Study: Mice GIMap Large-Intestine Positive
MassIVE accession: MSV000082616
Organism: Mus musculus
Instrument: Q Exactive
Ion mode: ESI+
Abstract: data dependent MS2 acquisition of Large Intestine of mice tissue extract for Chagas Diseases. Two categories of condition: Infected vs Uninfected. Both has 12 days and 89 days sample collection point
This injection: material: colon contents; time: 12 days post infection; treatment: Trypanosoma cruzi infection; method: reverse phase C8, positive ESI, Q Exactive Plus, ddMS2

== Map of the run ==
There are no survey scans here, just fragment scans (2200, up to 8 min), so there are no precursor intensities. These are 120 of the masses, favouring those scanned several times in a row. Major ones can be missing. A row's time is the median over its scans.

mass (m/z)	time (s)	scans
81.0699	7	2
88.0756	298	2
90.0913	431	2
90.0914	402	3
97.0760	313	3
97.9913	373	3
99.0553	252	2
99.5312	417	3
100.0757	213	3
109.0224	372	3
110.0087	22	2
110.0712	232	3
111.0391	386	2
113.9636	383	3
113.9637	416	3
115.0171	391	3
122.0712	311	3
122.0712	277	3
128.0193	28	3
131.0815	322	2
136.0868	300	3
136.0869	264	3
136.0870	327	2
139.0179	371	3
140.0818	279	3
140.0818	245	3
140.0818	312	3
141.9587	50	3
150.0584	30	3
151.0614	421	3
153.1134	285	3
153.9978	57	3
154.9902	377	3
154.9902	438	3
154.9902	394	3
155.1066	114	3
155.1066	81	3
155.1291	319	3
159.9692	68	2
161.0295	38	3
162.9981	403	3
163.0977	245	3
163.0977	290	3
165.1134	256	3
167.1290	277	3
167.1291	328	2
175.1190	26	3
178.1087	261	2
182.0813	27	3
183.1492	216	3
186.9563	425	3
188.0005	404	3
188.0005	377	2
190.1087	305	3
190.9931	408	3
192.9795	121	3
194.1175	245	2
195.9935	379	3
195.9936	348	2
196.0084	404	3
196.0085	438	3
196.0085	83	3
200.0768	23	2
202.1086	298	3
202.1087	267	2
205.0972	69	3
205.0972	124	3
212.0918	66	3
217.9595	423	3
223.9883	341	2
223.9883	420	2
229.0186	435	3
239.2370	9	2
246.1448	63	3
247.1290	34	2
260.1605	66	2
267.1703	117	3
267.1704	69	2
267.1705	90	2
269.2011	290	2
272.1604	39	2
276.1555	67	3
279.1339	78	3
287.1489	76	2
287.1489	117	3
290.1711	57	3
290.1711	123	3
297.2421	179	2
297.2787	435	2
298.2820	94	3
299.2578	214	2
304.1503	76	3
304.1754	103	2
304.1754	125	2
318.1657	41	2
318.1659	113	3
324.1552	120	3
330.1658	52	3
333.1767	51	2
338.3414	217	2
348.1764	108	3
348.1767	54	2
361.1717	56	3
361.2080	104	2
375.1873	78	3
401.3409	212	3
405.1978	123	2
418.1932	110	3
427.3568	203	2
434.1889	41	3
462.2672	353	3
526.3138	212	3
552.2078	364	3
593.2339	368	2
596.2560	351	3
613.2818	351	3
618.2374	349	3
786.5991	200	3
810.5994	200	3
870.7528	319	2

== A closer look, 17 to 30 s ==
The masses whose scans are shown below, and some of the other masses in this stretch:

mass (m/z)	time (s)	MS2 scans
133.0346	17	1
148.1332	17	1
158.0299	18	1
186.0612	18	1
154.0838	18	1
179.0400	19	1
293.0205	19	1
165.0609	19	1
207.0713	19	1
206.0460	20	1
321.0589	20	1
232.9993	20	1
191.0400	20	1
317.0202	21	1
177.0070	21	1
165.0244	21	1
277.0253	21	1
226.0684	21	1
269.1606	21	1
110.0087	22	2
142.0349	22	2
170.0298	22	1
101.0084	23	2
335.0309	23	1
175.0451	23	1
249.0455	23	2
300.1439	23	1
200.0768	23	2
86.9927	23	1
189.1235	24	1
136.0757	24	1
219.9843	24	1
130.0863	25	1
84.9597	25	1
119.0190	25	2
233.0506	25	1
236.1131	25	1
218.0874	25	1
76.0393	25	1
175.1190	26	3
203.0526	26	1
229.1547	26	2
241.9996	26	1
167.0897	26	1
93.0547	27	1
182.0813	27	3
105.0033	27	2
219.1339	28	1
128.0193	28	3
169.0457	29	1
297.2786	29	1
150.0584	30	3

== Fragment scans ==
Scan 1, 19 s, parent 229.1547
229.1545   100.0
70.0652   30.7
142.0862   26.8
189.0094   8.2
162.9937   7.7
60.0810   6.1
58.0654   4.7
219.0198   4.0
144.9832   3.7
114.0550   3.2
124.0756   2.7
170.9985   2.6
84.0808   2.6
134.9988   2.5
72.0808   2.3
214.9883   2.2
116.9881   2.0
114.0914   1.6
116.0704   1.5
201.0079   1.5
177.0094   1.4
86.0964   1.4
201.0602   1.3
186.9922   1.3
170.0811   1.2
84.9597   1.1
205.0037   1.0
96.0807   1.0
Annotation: Ion formula C11H21N2O3+; adduct and structure open. Likely class: Carboxylic acids and derivatives.
Fragment ions: 58.0654 = C3H8N+ loss of C8H13NO3 | 60.0810 = C3H10N+ loss of C8H11NO3 | 70.0652 = C4H8N+ loss of C7H13NO3 | 72.0808 = C4H10N+ loss of C7H11NO3 | 84.0808 = C5H10N+ loss of C6H11NO3 | 86.0964 = C5H12N+ loss of C6H9NO3 | 114.0550 = C5H8NO2+ loss of C6H13NO | 114.0914 = C6H12NO+ loss of C5H9NO2 | 116.0704 = C5H10NO2+ loss of C6H11NO | 124.0756 = C7H10NO+ loss of C4H11NO2 | 142.0862 = C7H12NO2+ loss of C4H9NO | 229.1545 = precursor

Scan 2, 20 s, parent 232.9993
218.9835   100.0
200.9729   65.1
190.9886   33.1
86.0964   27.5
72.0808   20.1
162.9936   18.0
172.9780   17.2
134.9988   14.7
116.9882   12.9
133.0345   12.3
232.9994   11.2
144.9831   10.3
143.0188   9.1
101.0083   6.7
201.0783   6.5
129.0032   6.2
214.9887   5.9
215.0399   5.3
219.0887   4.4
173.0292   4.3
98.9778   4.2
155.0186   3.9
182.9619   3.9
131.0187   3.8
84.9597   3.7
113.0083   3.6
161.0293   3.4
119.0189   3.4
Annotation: Precursor loses CH4O to 200.9729, C2H2O to 190.9886, C2H4O2 to 172.9780.

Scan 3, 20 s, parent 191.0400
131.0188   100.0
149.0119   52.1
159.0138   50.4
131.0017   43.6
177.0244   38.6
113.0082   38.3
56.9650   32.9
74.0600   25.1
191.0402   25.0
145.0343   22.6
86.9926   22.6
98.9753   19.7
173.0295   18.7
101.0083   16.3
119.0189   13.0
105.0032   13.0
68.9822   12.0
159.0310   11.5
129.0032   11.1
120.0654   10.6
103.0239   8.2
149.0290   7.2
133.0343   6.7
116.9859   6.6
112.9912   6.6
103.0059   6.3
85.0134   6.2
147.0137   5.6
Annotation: Precursor loses H2O to 173.0295, CH4O to 159.0138, CH2O2 to 145.0343, C2H4O2 to 131.0188. By mass alone: 120.0654 C4H10NO3+.

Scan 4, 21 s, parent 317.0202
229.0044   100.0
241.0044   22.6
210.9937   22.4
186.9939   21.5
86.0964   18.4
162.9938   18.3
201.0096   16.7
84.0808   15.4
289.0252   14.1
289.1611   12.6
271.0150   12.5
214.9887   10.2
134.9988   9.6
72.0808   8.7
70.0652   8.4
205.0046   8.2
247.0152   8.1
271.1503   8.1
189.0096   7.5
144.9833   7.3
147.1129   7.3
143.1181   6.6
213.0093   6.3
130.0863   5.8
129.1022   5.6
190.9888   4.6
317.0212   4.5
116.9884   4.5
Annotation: Likely metal adduct ion.

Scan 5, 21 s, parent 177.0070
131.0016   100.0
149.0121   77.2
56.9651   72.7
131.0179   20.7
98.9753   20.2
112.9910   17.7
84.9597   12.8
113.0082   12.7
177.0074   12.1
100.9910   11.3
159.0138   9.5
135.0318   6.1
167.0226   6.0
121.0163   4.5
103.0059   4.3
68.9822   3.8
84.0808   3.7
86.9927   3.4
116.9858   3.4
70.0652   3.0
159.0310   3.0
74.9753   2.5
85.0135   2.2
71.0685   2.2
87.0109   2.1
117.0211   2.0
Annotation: Likely metal adduct ion.

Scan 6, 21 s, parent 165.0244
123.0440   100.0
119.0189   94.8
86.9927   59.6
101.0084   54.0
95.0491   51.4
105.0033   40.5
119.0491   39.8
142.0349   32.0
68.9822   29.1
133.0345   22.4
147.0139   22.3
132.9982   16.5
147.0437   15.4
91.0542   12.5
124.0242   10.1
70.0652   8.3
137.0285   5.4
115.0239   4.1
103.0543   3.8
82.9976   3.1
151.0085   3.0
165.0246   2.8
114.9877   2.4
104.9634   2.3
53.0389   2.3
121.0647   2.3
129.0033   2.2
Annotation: Precursor loses H2O to 147.0139, CH2O2 to 119.0189, C2H4O2 to 105.0033, CH2O2 + H2O to 101.0084. By mass alone: 91.0542 C7H7+.

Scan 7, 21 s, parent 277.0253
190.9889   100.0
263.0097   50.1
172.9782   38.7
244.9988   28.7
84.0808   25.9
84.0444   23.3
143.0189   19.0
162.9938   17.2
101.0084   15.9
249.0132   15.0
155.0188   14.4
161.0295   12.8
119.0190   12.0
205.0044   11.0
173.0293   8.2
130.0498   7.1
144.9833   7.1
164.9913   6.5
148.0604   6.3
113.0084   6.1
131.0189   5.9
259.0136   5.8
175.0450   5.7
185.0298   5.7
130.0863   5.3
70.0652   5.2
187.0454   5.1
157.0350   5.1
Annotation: Precursor loses CH4O to 244.9988. By mass alone: 130.0498 C5H8NO3+, 84.0444 C4H6NO+, 70.0652 C4H8N+. Possible markers: 84.0444 (glutamate or glutamine fragment). Candidate ion formulas, none certain: C10H10N2NaO4S+ 0.17.

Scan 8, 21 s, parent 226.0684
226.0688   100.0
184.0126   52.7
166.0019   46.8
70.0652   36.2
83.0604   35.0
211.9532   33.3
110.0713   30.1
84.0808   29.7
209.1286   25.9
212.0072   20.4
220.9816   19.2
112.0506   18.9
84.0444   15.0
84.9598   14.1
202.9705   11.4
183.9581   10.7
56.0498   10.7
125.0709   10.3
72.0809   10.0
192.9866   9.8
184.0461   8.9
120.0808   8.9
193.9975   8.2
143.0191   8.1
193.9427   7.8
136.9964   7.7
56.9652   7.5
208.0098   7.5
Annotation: Ion formula probably C8H13NNaO5+. A better scan would help confirm this.

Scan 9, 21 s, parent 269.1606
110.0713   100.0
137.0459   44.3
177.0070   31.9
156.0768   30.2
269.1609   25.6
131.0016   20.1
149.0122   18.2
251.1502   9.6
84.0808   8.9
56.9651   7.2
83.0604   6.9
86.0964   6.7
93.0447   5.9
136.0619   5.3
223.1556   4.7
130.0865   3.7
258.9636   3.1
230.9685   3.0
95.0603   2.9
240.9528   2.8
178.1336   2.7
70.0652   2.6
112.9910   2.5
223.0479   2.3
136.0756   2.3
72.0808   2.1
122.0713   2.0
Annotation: [M+H]+ of C12H20N4O3; a weak lead is Histidinyl-Isoleucine, CCC(C)C(NC(=O)C(N)Cc1c[nH]cn1)C(=O)O or something close to it. Likely class: Carboxylic acids and derivatives.
Fragment ions: 83.0604 = C4H7N2+ loss of C8H14N2O3 | 84.0808 = C5H10N+ loss of C7H11N3O3 | 86.0964 = C5H12N+ loss of C7H9N3O3 | 93.0447 = C5H5N2+ loss of C7H16N2O3 | 110.0713 = C5H8N3+ loss of C7H13NO3 | 137.0459 = C5H5N4O+ loss of C7H16O2 | 156.0768 = C6H10N3O2+ loss of C6H11NO | 223.1556 = C11H19N4O+ loss of CH2O2 | 251.1502 = C12H19N4O2+ loss of H2O | 269.1609 = precursor
Possible structures for C12H20N4O3 [M+H]+ (probability): Histidinyl-Isoleucine, CCC(C)C(NC(=O)C(N)Cc1c[nH]cn1)C(=O)O, p=0.07 | Histidinyl-Leucine, CC(C)CC(NC(=O)C(N)Cc1c[nH]cn1)C(=O)O, p=0.07 | not listed, p=0.86

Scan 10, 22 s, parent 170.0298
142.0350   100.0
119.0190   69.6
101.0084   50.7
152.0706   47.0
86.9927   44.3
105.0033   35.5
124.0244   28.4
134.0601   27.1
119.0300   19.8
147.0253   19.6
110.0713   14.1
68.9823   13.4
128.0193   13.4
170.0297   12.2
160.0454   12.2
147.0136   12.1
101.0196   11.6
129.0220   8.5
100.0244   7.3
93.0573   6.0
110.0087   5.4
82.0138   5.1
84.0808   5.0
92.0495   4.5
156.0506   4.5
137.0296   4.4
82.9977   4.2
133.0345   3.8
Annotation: Precursor loses CO to 142.0350, C2H2O to 128.0193, CH2O2 to 124.0244.

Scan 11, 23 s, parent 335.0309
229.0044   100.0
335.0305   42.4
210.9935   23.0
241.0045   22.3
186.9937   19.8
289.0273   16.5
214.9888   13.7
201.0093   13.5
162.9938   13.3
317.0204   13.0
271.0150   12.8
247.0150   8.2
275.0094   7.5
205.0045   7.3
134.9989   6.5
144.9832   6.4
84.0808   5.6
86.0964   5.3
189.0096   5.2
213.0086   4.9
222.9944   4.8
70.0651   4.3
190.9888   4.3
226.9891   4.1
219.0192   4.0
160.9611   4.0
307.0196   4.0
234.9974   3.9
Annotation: Precursor loses H2O to 317.0204, CH2O2 + H2O to 271.0150. Candidate ion formulas, none certain: C9H16KN2O7S+ 0.67. The first would be C9H16N2O7S as [M+K]+. Assuming C9H16KN2O7S+: fragments: 317.0204 C9H14KN2O6S+, 275.0094 C7H12KN2O5S+, 271.0150 C8H12KN2O4S+, 247.0150 C6H12KN2O4S+, 241.0045 C7H10KN2O3S+, 229.0044 C6H10KN2O3S+, 226.9891 C6H8KN2O3S+, 222.9944 C7H8KN2O2S+, 219.0192 C5H12KN2O3S+, 214.9888 C5H8KN2O3S+, 213.0086 C6H10KN2O2S+, 210.9935 C6H8KN2O2S+, 205.0045 C4H10KN2O3S+, 201.0093 C5H10KN2O2S+, 190.9888 C3H8KN2O3S+, 189.0096 C4H10KN2O2S+, 186.9937 C4H8KN2O2S+, 162.9938 C2H8KN2O2S+, 144.9832 C2H6KN2OS+, 86.0964 C5H12N+, 84.0808 C5H10N+, 70.0651 C4H8N+.

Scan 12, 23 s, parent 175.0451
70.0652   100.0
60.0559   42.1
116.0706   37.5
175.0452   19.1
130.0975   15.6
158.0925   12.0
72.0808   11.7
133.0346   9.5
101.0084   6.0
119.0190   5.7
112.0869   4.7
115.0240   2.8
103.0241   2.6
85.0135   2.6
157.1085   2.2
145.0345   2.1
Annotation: No annotation.

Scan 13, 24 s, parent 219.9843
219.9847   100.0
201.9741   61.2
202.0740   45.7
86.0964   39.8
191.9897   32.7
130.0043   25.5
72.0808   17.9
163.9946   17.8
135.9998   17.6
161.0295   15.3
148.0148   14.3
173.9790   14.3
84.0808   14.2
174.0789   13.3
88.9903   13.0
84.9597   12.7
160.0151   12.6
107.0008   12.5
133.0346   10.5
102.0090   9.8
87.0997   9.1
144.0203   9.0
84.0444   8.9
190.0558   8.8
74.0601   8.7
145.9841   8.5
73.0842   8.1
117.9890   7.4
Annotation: Precursor loses H2O to 201.9741, CO to 191.9897, CH2O2 to 173.9790, C2H2O3 to 145.9841.

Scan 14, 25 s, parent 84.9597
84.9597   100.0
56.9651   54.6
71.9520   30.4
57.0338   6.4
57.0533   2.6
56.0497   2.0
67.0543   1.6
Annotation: Precursor loses CO to 56.9651.

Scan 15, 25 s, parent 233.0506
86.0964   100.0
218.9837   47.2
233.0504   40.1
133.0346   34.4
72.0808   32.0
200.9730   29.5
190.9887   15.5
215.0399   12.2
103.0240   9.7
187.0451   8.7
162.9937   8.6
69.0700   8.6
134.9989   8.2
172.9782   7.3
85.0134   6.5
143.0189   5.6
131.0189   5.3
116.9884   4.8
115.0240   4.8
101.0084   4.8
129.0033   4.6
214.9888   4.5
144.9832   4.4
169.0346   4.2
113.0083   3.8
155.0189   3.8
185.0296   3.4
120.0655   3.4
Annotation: Precursor loses H2O to 215.0399.

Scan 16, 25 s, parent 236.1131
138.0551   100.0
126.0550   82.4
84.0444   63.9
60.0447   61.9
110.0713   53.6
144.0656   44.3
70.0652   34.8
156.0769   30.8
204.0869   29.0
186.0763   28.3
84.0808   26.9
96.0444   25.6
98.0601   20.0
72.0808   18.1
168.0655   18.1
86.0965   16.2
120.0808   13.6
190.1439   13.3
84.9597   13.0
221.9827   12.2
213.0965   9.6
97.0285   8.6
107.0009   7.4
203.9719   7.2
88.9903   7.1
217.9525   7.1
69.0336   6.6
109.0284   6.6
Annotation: [M+H]+ of C9H17NO6; a weak lead is Methyl 2-acetamido-2-deoxy-glucopyranoside, COC1OC(CO)C(O)C(O)C1NC(C)=O or something close to it. Likely class: Organooxygen compounds.
Fragment ions: 60.0447 = C2H6NO+ loss of C7H12O5 | 69.0336 = C4H5O+ loss of C5H13NO5 | 70.0652 = C4H8N+ loss of C5H10O6 | 72.0808 = C4H10N+ loss of C5H8O6 | 84.0444 = C4H6NO+ loss of C5H12O5 | 84.0808 = C5H10N+ loss of C4H8O6 | 86.0965 = C5H12N+ loss of C4H6O6 | 96.0444 = C5H6NO+ | 97.0285 = C5H5O2+ | 98.0601 = C5H8NO+ loss of C4H10O5 | 109.0284 = C6H5O2+ | 120.0808 = C8H10N+ | 126.0550 = C6H8NO2+ | 138.0551 = C7H8NO2+ | 144.0656 = C6H10NO3+ loss of C3H8O3 | 168.0655 = C8H10NO3+ | 186.0763 = C8H12NO4+ | 204.0869 = C8H14NO5+ loss of CH4O
Possible structures for C9H17NO6 [M+H]+ (probability): Methyl 2-acetamido-2-deoxy-glucopyranoside, COC1OC(CO)C(O)C(O)C1NC(C)=O, p=0.20 | COC1C(O)C(CO)OC(O)C1NC(C)=O, p=0.03 | not listed, p=0.77

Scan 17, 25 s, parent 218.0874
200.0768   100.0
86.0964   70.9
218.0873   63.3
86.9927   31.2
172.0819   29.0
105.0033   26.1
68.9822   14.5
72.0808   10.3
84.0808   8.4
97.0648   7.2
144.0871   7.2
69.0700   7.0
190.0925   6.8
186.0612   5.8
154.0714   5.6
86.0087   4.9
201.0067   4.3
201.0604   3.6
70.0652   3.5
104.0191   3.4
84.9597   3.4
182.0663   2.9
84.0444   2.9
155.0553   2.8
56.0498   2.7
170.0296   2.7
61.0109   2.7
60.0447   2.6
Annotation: Precursor loses H2O to 200.0768, CH2O2 to 172.0819.

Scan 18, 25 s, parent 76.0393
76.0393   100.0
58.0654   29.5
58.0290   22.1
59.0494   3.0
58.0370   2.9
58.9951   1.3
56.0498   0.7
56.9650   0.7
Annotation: Ion C2H6NO2+, likely [M+H]+ of C2H5NO2; structure open.

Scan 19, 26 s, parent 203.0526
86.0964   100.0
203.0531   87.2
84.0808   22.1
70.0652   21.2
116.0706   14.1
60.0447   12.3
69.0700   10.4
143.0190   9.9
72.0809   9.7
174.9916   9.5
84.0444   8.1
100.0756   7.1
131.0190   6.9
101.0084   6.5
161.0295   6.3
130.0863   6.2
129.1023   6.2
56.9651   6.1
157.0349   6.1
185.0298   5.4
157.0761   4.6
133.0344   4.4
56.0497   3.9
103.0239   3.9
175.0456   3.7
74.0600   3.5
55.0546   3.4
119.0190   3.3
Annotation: By mass alone: 84.0444 C4H6NO+, 60.0447 C2H6NO+.

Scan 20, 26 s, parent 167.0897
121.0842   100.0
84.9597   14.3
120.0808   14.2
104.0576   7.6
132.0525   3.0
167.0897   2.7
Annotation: Ion formula probably C9H12NO2+. The selected precursor is its M+1 isotope peak.

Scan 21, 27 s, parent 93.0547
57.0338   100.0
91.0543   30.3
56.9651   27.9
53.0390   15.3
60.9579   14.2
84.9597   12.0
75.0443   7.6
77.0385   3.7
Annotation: [M+H]+ of C3H8O3; best candidate, uncertain: Glycerol, OCC(O)CO. Likely class: Organooxygen compounds.
Fragment ions: 57.0338 = C3H5O+ loss of 2 H2O | 75.0443 = C3H7O2+ loss of H2O
Possible structures for C3H8O3 [M+H]+ (probability): Glycerol, OCC(O)CO, p=0.57 | not listed, p=0.43

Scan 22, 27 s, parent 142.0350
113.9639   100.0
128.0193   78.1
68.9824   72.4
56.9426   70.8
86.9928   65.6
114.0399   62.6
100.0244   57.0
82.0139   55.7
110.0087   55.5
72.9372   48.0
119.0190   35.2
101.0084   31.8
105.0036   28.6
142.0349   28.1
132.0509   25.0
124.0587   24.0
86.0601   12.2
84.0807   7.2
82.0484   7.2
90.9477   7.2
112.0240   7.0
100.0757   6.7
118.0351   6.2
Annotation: Precursor loses CO to 114.0399, CH4O to 110.0087, C2H2O to 100.0244, C2H4O2 to 82.0139.

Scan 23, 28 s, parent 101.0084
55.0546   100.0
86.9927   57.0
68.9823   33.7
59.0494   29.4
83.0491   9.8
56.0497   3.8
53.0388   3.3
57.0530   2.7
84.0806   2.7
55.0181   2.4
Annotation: Reads as magnesium adduct ion (MgC2H5O3+). A better scan would help confirm this.

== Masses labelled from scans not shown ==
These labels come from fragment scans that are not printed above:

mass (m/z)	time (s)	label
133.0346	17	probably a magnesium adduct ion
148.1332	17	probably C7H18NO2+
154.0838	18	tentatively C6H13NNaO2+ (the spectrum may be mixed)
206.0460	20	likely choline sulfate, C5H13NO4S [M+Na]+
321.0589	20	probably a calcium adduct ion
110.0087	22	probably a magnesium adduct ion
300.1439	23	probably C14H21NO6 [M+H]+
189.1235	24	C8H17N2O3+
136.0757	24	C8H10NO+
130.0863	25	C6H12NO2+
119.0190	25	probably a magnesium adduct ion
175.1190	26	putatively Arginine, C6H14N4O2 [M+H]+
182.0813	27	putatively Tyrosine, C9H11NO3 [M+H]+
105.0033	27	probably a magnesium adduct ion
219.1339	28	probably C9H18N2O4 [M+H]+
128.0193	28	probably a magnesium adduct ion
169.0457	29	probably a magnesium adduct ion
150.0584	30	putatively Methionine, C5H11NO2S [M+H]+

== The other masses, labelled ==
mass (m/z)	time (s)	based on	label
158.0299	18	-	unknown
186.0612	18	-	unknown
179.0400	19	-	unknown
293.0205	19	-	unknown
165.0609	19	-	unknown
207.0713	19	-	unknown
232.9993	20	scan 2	unknown
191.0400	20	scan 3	unknown
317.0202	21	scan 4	probably a metal adduct ion
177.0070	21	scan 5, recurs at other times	probably a metal adduct ion (perhaps background, or a peak's tail)
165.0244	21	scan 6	unknown
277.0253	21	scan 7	unknown
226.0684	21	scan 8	tentatively C8H13NNaO5+
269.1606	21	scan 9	tentatively Histidinyl-Isoleucine or an isomer, C12H20N4O3 [M+H]+
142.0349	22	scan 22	unknown
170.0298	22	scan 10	unknown
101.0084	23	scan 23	probably a magnesium adduct ion
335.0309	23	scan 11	unknown
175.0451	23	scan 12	unknown
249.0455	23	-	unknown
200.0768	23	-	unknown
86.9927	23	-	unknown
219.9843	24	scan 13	unknown
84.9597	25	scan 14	unknown
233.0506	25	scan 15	unknown
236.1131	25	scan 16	tentatively Methyl 2-acetamido-2-deoxy-glucopyranoside or an isomer, C9H17NO6 [M+H]+
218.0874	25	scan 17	unknown
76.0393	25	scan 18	probably C2H5NO2 [M+H]+
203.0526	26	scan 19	unknown
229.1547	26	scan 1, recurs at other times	C11H21N2O3+ (perhaps background, or a peak's tail)
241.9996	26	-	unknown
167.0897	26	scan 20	perhaps an isotope peak of C9H12NO2+
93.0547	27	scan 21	tentatively Glycerol, C3H8O3 [M+H]+
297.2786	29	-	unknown